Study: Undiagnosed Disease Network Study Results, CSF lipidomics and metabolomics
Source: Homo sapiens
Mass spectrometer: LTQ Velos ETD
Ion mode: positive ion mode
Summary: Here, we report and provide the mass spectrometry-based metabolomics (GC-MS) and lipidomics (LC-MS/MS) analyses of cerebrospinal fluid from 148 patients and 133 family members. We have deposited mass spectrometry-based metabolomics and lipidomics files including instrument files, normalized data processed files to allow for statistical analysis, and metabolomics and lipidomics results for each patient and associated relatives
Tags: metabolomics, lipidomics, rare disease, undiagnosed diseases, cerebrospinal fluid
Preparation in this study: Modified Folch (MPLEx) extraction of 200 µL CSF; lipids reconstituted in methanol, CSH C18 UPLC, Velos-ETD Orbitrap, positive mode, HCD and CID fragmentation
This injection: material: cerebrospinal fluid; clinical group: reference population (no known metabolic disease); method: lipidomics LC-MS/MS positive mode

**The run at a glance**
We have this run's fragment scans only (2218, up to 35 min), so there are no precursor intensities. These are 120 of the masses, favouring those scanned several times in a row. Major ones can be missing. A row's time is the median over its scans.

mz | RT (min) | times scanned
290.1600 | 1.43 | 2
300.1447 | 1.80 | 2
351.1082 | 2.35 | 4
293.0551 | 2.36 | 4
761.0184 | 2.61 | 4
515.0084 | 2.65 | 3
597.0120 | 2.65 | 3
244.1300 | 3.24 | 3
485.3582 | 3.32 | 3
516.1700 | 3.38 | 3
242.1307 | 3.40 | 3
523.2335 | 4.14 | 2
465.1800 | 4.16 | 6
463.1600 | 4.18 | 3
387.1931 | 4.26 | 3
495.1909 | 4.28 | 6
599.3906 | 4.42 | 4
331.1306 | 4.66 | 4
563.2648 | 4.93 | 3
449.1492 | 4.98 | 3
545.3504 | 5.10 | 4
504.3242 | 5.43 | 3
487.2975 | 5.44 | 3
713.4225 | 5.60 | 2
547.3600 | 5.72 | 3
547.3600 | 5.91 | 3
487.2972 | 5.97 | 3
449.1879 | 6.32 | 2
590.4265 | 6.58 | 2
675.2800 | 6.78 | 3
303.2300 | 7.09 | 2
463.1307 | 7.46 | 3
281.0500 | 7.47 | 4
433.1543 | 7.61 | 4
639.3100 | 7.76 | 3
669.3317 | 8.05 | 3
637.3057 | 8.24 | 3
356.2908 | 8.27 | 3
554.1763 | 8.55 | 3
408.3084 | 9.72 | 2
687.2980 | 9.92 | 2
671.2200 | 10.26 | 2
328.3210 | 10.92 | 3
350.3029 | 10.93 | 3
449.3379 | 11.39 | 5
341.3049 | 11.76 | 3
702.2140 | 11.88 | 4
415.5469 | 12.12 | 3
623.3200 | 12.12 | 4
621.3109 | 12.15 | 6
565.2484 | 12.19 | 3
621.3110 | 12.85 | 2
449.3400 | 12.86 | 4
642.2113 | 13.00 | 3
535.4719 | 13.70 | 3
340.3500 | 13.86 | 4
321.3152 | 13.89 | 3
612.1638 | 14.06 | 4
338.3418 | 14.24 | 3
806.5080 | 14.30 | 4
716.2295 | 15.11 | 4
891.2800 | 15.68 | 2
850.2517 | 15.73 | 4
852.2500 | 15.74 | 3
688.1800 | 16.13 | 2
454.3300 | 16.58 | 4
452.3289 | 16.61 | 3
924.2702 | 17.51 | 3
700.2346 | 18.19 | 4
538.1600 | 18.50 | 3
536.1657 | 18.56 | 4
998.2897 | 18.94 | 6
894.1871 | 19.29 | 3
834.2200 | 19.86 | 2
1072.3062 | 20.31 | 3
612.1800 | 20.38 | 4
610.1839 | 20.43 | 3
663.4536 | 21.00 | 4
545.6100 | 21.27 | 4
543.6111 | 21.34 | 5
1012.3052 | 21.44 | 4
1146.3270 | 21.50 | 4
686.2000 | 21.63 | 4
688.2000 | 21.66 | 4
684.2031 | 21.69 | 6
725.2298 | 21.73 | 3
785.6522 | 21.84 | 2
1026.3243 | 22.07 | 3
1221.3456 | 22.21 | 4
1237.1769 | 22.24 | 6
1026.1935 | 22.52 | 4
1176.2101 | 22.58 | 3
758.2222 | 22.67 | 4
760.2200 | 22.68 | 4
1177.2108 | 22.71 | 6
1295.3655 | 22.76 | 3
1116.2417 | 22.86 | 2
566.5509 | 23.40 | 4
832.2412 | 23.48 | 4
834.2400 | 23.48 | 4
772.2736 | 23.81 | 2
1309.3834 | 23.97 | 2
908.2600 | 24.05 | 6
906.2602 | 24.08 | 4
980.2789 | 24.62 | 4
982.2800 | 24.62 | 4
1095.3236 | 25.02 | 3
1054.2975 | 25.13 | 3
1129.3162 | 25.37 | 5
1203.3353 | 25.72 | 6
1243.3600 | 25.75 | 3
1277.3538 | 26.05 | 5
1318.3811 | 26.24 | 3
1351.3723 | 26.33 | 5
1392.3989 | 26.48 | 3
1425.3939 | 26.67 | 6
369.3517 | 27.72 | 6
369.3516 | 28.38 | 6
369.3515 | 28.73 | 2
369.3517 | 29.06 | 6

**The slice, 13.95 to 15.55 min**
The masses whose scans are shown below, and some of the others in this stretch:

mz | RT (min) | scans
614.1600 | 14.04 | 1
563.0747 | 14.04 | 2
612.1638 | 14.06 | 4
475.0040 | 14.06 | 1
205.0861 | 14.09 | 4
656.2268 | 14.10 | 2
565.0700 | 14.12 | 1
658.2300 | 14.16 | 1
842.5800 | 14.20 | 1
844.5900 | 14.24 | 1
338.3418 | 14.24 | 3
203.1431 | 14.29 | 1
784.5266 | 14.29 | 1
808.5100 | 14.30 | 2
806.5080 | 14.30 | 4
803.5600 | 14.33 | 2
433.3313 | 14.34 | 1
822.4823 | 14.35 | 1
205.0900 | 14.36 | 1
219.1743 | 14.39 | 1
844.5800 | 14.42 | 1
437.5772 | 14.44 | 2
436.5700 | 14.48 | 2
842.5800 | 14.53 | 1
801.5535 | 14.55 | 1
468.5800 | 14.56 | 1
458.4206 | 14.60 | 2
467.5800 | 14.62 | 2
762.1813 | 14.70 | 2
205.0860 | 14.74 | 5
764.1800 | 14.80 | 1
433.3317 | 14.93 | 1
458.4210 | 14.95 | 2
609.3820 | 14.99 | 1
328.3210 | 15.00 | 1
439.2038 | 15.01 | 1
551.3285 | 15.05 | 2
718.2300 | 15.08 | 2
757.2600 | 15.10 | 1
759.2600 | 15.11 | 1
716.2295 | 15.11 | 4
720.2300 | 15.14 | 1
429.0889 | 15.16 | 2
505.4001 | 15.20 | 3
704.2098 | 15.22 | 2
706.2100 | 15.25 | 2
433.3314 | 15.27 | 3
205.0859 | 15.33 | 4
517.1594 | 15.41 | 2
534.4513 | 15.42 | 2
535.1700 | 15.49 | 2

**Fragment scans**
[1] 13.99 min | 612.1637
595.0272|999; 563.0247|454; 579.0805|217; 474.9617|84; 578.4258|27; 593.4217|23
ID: Likely siloxane background ion. A better scan would help confirm this.

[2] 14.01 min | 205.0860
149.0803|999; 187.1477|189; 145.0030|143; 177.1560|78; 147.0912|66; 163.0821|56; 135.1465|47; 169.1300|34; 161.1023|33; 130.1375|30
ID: Ion formula C12H13O3+; adduct and structure open. A better scan would help confirm this. Much of the strong signal is not assigned to this ion.

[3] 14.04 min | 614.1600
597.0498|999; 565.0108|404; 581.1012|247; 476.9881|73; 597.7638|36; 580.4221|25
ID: Likely siloxane background ion. A better scan would help confirm this.

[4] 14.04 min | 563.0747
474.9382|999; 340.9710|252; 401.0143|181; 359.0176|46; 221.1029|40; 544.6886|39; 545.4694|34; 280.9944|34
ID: Likely inorganic or metal-containing ion. A better scan would help confirm this.

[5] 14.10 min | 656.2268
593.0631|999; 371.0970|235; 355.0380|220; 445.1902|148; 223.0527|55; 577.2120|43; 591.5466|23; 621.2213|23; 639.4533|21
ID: Likely siloxane background ion. A better scan would help confirm this.

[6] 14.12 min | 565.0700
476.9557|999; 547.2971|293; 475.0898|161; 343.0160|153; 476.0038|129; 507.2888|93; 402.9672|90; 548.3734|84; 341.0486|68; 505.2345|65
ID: Likely siloxane background ion. A better scan would help confirm this.

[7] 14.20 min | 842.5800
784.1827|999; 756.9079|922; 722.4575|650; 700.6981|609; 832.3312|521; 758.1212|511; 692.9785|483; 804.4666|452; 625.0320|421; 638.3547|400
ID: Best ion formula, uncertain: C50H76N5O6+. Another ion of the same compound would help confirm this. Much of the strong signal is not assigned to this ion.

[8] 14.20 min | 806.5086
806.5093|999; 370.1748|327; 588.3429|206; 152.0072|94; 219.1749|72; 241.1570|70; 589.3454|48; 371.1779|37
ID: [M+Na]+ of C48H69N3O6; a weak lead is CC(C)Cc1cc(Cn2c(=O)n(Cc3cc(CC(C)C)c(O)c(C(C)(C)C)c3)c(=O)n(Cc3cc(CC(C)C)c(O)c(C(C)(C)C)c3)c2=O)cc(C(C)(C)C)c1O or something close to it. Class: Benzene and substituted derivatives.
Fragment ions:
806.5093 = C48H69N3NaO6+ precursor
219.1749 = C15H23O+
152.0072 = C3H3N3NaO3+

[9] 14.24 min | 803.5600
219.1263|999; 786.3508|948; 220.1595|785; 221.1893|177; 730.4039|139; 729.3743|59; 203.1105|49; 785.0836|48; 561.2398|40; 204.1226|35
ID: Best ion formula, uncertain: C48H73N4O6+. The selected precursor is its M+2 isotope peak.

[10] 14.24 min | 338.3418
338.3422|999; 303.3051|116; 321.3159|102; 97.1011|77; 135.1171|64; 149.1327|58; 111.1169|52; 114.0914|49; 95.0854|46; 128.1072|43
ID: A weak lead: FA 22:1 amide, C22H43NO, [M+H]+.
Fragment ions:
338.3422 = C22H44NO+ precursor
321.3159 = C22H41O+ loss of NH3
303.3051 = C22H39+ loss of H2O + NH3
149.1327 = C11H17+
135.1171 = C10H15+
128.1072 = C7H14NO+
114.0914 = C6H12NO+
111.1169 = C8H15+
97.1011 = C7H13+
95.0854 = C7H11+

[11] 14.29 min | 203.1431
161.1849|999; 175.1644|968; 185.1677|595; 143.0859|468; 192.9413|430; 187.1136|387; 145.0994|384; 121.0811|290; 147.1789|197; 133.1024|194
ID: Best ion formula, uncertain: C14H19O+. This spectrum alone may not be enough to confirm it. Much of the strong signal is not assigned to this ion.

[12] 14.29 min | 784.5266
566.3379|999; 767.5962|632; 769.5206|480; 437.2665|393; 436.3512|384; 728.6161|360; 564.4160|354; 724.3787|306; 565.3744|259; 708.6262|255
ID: Appears at about the same time as scan 8, and together they fit one molecule, C48H69N3O6, as [M+Na]+ there and [M+H]+ here. So this ion is probably C48H70N3O6+.

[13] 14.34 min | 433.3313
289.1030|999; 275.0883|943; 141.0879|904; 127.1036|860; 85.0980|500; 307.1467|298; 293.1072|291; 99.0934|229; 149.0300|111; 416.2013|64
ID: Best ion formula, uncertain: C27H45O4+. A better scan would help confirm this. Much of the strong signal is not assigned to this ion.

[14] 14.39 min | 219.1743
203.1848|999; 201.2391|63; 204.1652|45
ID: Best ion formula, uncertain: C15H23O+.

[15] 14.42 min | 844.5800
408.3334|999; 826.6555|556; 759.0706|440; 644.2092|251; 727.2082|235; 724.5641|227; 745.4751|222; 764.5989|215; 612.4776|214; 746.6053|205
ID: Best ion formula, uncertain: C49H83NO8P+. A better scan would help confirm this.

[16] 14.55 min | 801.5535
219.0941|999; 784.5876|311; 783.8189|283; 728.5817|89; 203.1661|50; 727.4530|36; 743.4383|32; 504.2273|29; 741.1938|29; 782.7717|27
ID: Likely formula C48H69N3O6 ([M+NH4]+, ion C48H73N4O6+). Class: Benzene and substituted derivatives. Another ion of the same compound would help confirm this.
Fragment ions:
219.0941 = C15H11N2+
203.1661 = C11H23O3+

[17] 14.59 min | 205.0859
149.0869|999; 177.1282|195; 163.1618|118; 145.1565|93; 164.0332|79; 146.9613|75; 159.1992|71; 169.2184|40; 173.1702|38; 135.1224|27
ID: Best ion formula, uncertain: C12H13O3+. A better scan would help confirm this. Much of the strong signal is not assigned to this ion.

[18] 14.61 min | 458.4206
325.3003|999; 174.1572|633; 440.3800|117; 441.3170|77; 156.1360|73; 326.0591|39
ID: Best ion formula, uncertain: C27H56NO4+. A better scan would help confirm this.

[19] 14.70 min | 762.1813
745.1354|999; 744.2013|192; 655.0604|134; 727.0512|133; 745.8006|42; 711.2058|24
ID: Likely siloxane background ion. A better scan would help confirm this.

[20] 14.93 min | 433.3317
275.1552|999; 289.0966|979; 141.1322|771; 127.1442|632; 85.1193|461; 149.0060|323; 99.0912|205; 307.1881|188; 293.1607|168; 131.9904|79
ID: Best ion formula, uncertain: C27H45O4+. A better scan would help confirm this. Much of the strong signal is not assigned to this ion.

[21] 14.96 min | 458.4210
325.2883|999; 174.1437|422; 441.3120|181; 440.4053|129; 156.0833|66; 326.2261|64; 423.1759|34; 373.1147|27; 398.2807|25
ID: Best ion formula, uncertain: C27H56NO4+. A better scan would help confirm this. Much of the strong signal is not assigned to this ion.

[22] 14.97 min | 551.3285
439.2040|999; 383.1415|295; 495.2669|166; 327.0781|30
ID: [M+H]+ of C34H47O4P; best candidate, uncertain: bis(2,4-ditert-butylphenyl) phenyl phosphate, CC(C)(C)c1ccc(OP(=O)(Oc2ccccc2)Oc2ccc(C(C)(C)C)cc2C(C)(C)C)c(C(C)(C)C)c1. Class: Organic phosphoric acids and derivatives.
Ranked candidates for C34H47O4P [M+H]+:
0.55 bis(2,4-ditert-butylphenyl) phenyl phosphate, CC(C)(C)c1ccc(OP(=O)(Oc2ccccc2)Oc2ccc(C(C)(C)C)cc2C(C)(C)C)c(C(C)(C)C)c1
0.45 not listed
Fragment ions:
495.2669 = C30H40O4P+ loss of C4H8
439.2040 = C26H32O4P+
383.1415 = C22H24O4P+

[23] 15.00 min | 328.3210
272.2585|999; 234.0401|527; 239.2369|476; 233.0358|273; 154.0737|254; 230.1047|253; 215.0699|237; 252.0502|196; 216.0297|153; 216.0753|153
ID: Likely formula C20H41NO2 ([M+H]+, ion C20H42NO2+).

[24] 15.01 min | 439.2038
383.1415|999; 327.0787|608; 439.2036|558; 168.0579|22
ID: Likely formula C26H31O4P ([M+H]+, ion C26H32O4P+).
Fragment ions:
439.2036 = C26H32O4P+ precursor
383.1415 = C22H24O4P+ loss of C4H8
327.0787 = C18H16O4P+

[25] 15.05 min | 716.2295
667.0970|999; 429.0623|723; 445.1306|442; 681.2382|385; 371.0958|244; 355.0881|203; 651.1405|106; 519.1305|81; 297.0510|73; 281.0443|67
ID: Likely siloxane background ion. A better scan would help confirm this.

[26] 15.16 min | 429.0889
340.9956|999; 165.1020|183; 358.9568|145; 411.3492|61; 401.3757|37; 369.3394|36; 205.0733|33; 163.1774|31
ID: Likely siloxane background ion. A better scan would help confirm this.

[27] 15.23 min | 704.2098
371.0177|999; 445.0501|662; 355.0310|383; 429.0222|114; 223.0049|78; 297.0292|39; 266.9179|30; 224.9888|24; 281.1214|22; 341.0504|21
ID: Likely siloxane background ion. A better scan would help confirm this.

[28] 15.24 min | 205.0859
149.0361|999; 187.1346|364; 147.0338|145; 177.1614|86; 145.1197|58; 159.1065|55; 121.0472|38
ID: Ion formula C12H13O3+; adduct and structure open. A better scan would help confirm this. Much of the strong signal is not assigned to this ion.

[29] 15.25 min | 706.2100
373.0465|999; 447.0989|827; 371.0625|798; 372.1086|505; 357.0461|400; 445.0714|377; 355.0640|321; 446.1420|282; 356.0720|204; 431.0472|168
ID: Likely siloxane background ion. A better scan would help confirm this.

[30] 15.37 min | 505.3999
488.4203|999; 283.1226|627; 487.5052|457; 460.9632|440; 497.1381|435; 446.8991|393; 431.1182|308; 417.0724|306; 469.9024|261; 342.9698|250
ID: Best ion formula, uncertain: C30H53N2O4+. A better scan would help confirm this. Much of the strong signal is not assigned to this ion.

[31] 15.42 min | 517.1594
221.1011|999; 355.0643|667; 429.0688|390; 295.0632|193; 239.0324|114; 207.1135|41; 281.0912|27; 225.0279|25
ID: Likely siloxane background ion. A better scan would help confirm this.

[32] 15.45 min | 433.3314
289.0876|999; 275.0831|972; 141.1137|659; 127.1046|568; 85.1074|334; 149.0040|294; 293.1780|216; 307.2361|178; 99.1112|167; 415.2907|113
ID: Best ion formula, uncertain: C27H45O4+. A better scan would help confirm this. Much of the strong signal is not assigned to this ion.

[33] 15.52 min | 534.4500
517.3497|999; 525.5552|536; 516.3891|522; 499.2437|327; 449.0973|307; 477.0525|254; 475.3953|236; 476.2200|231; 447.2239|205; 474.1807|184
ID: Best ion formula, uncertain: C33H60NO4+. A better scan would help confirm this. Much of the strong signal is not assigned to this ion.

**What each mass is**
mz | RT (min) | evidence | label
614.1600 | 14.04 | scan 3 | probably a siloxane background ion
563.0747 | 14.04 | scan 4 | probably an inorganic or metal-containing ion
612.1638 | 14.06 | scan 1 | probably a siloxane background ion
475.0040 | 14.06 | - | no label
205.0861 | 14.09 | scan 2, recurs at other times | probably C12H13O3+ (the spectrum may be mixed) (perhaps background, or a peak's tail)
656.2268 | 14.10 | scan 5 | probably a siloxane background ion
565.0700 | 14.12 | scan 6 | probably a siloxane background ion
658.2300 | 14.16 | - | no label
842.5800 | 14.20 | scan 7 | tentatively C50H76N5O6+ (the spectrum may be mixed)
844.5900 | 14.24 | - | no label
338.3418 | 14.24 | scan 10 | tentatively FA 22:1 amide, C22H43NO [M+H]+, usually a lab contaminant
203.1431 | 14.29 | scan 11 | tentatively C14H19O+ (the spectrum may be mixed)
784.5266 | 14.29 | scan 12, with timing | probably [M+H]+ of the molecule that gives 806.5080 (C48H69N3O6), usually a lab contaminant
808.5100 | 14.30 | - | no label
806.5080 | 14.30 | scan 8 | tentatively CC(C)Cc1cc(Cn2c(=O)n(Cc3cc(CC(C)C)c(O)c(C(C)(C)C)c3)c(=O)n(Cc3cc(CC(C)C)c(O)c(C(C)(C)C)c3)c2=O)cc(C(C)(C)C)c1O or an isomer, C48H69N3O6 [M+Na]+, usually a lab contaminant
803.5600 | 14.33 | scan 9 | perhaps an isotope peak of C48H73N4O6+
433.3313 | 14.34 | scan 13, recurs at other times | tentatively C27H45O4+ (the spectrum may be mixed) (perhaps background, or a peak's tail)
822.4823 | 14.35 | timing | probably [M+K]+ of the molecule that gives 806.5080 (C48H69N3O6), usually a lab contaminant
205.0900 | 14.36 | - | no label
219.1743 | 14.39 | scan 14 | tentatively C15H23O+
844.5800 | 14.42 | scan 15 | tentatively C49H83NO8P+
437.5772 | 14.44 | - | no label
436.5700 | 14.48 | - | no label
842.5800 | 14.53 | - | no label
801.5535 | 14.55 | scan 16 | probably C48H69N3O6 [M+NH4]+
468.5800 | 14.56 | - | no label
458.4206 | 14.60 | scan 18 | tentatively C27H56NO4+
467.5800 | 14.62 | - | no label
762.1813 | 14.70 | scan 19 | probably a siloxane background ion
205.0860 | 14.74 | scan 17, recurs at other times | tentatively C12H13O3+ (the spectrum may be mixed) (perhaps background, or a peak's tail)
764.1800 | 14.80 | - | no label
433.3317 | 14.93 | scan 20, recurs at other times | tentatively C27H45O4+ (the spectrum may be mixed) (perhaps background, or a peak's tail)
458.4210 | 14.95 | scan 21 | tentatively C27H56NO4+ (the spectrum may be mixed)
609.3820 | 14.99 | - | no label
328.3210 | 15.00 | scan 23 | probably C20H41NO2 [M+H]+
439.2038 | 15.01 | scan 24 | probably C26H31O4P [M+H]+
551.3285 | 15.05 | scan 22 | tentatively bis(2,4-ditert-butylphenyl) phenyl phosphate, C34H47O4P [M+H]+, usually a lab contaminant
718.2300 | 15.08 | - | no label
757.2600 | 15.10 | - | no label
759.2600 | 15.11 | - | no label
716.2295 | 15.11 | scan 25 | probably a siloxane background ion
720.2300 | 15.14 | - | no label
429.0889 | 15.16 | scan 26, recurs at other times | probably a siloxane background ion (perhaps background, or a peak's tail)
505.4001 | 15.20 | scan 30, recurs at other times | tentatively C30H53N2O4+ (the spectrum may be mixed) (perhaps background, or a peak's tail)
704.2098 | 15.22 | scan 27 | probably a siloxane background ion
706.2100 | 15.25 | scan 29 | probably a siloxane background ion
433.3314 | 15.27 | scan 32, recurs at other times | tentatively C27H45O4+ (the spectrum may be mixed) (perhaps background, or a peak's tail)
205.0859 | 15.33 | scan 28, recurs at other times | probably C12H13O3+ (the spectrum may be mixed) (perhaps background, or a peak's tail)
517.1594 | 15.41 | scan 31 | probably a siloxane background ion
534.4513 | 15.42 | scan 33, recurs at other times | tentatively C33H60NO4+ (the spectrum may be mixed) (perhaps background, or a peak's tail)
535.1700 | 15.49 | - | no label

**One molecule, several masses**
- At 14.30 min, 3 masses probably come from one molecule, tentatively CC(C)Cc1cc(Cn2c(=O)n(Cc3cc(CC(C)C)c(O)c(C(C)(C)C)c3)c(=O)n(Cc3cc(CC(C)C)c(O)c(C(C)(C)C)c3)c2=O)cc(C(C)(C)C)c1O or an isomer (C48H69N3O6), usually a lab contaminant: 806.5080 [M+Na]+, 784.5266 [M+H]+ and 822.4823 [M+K]+.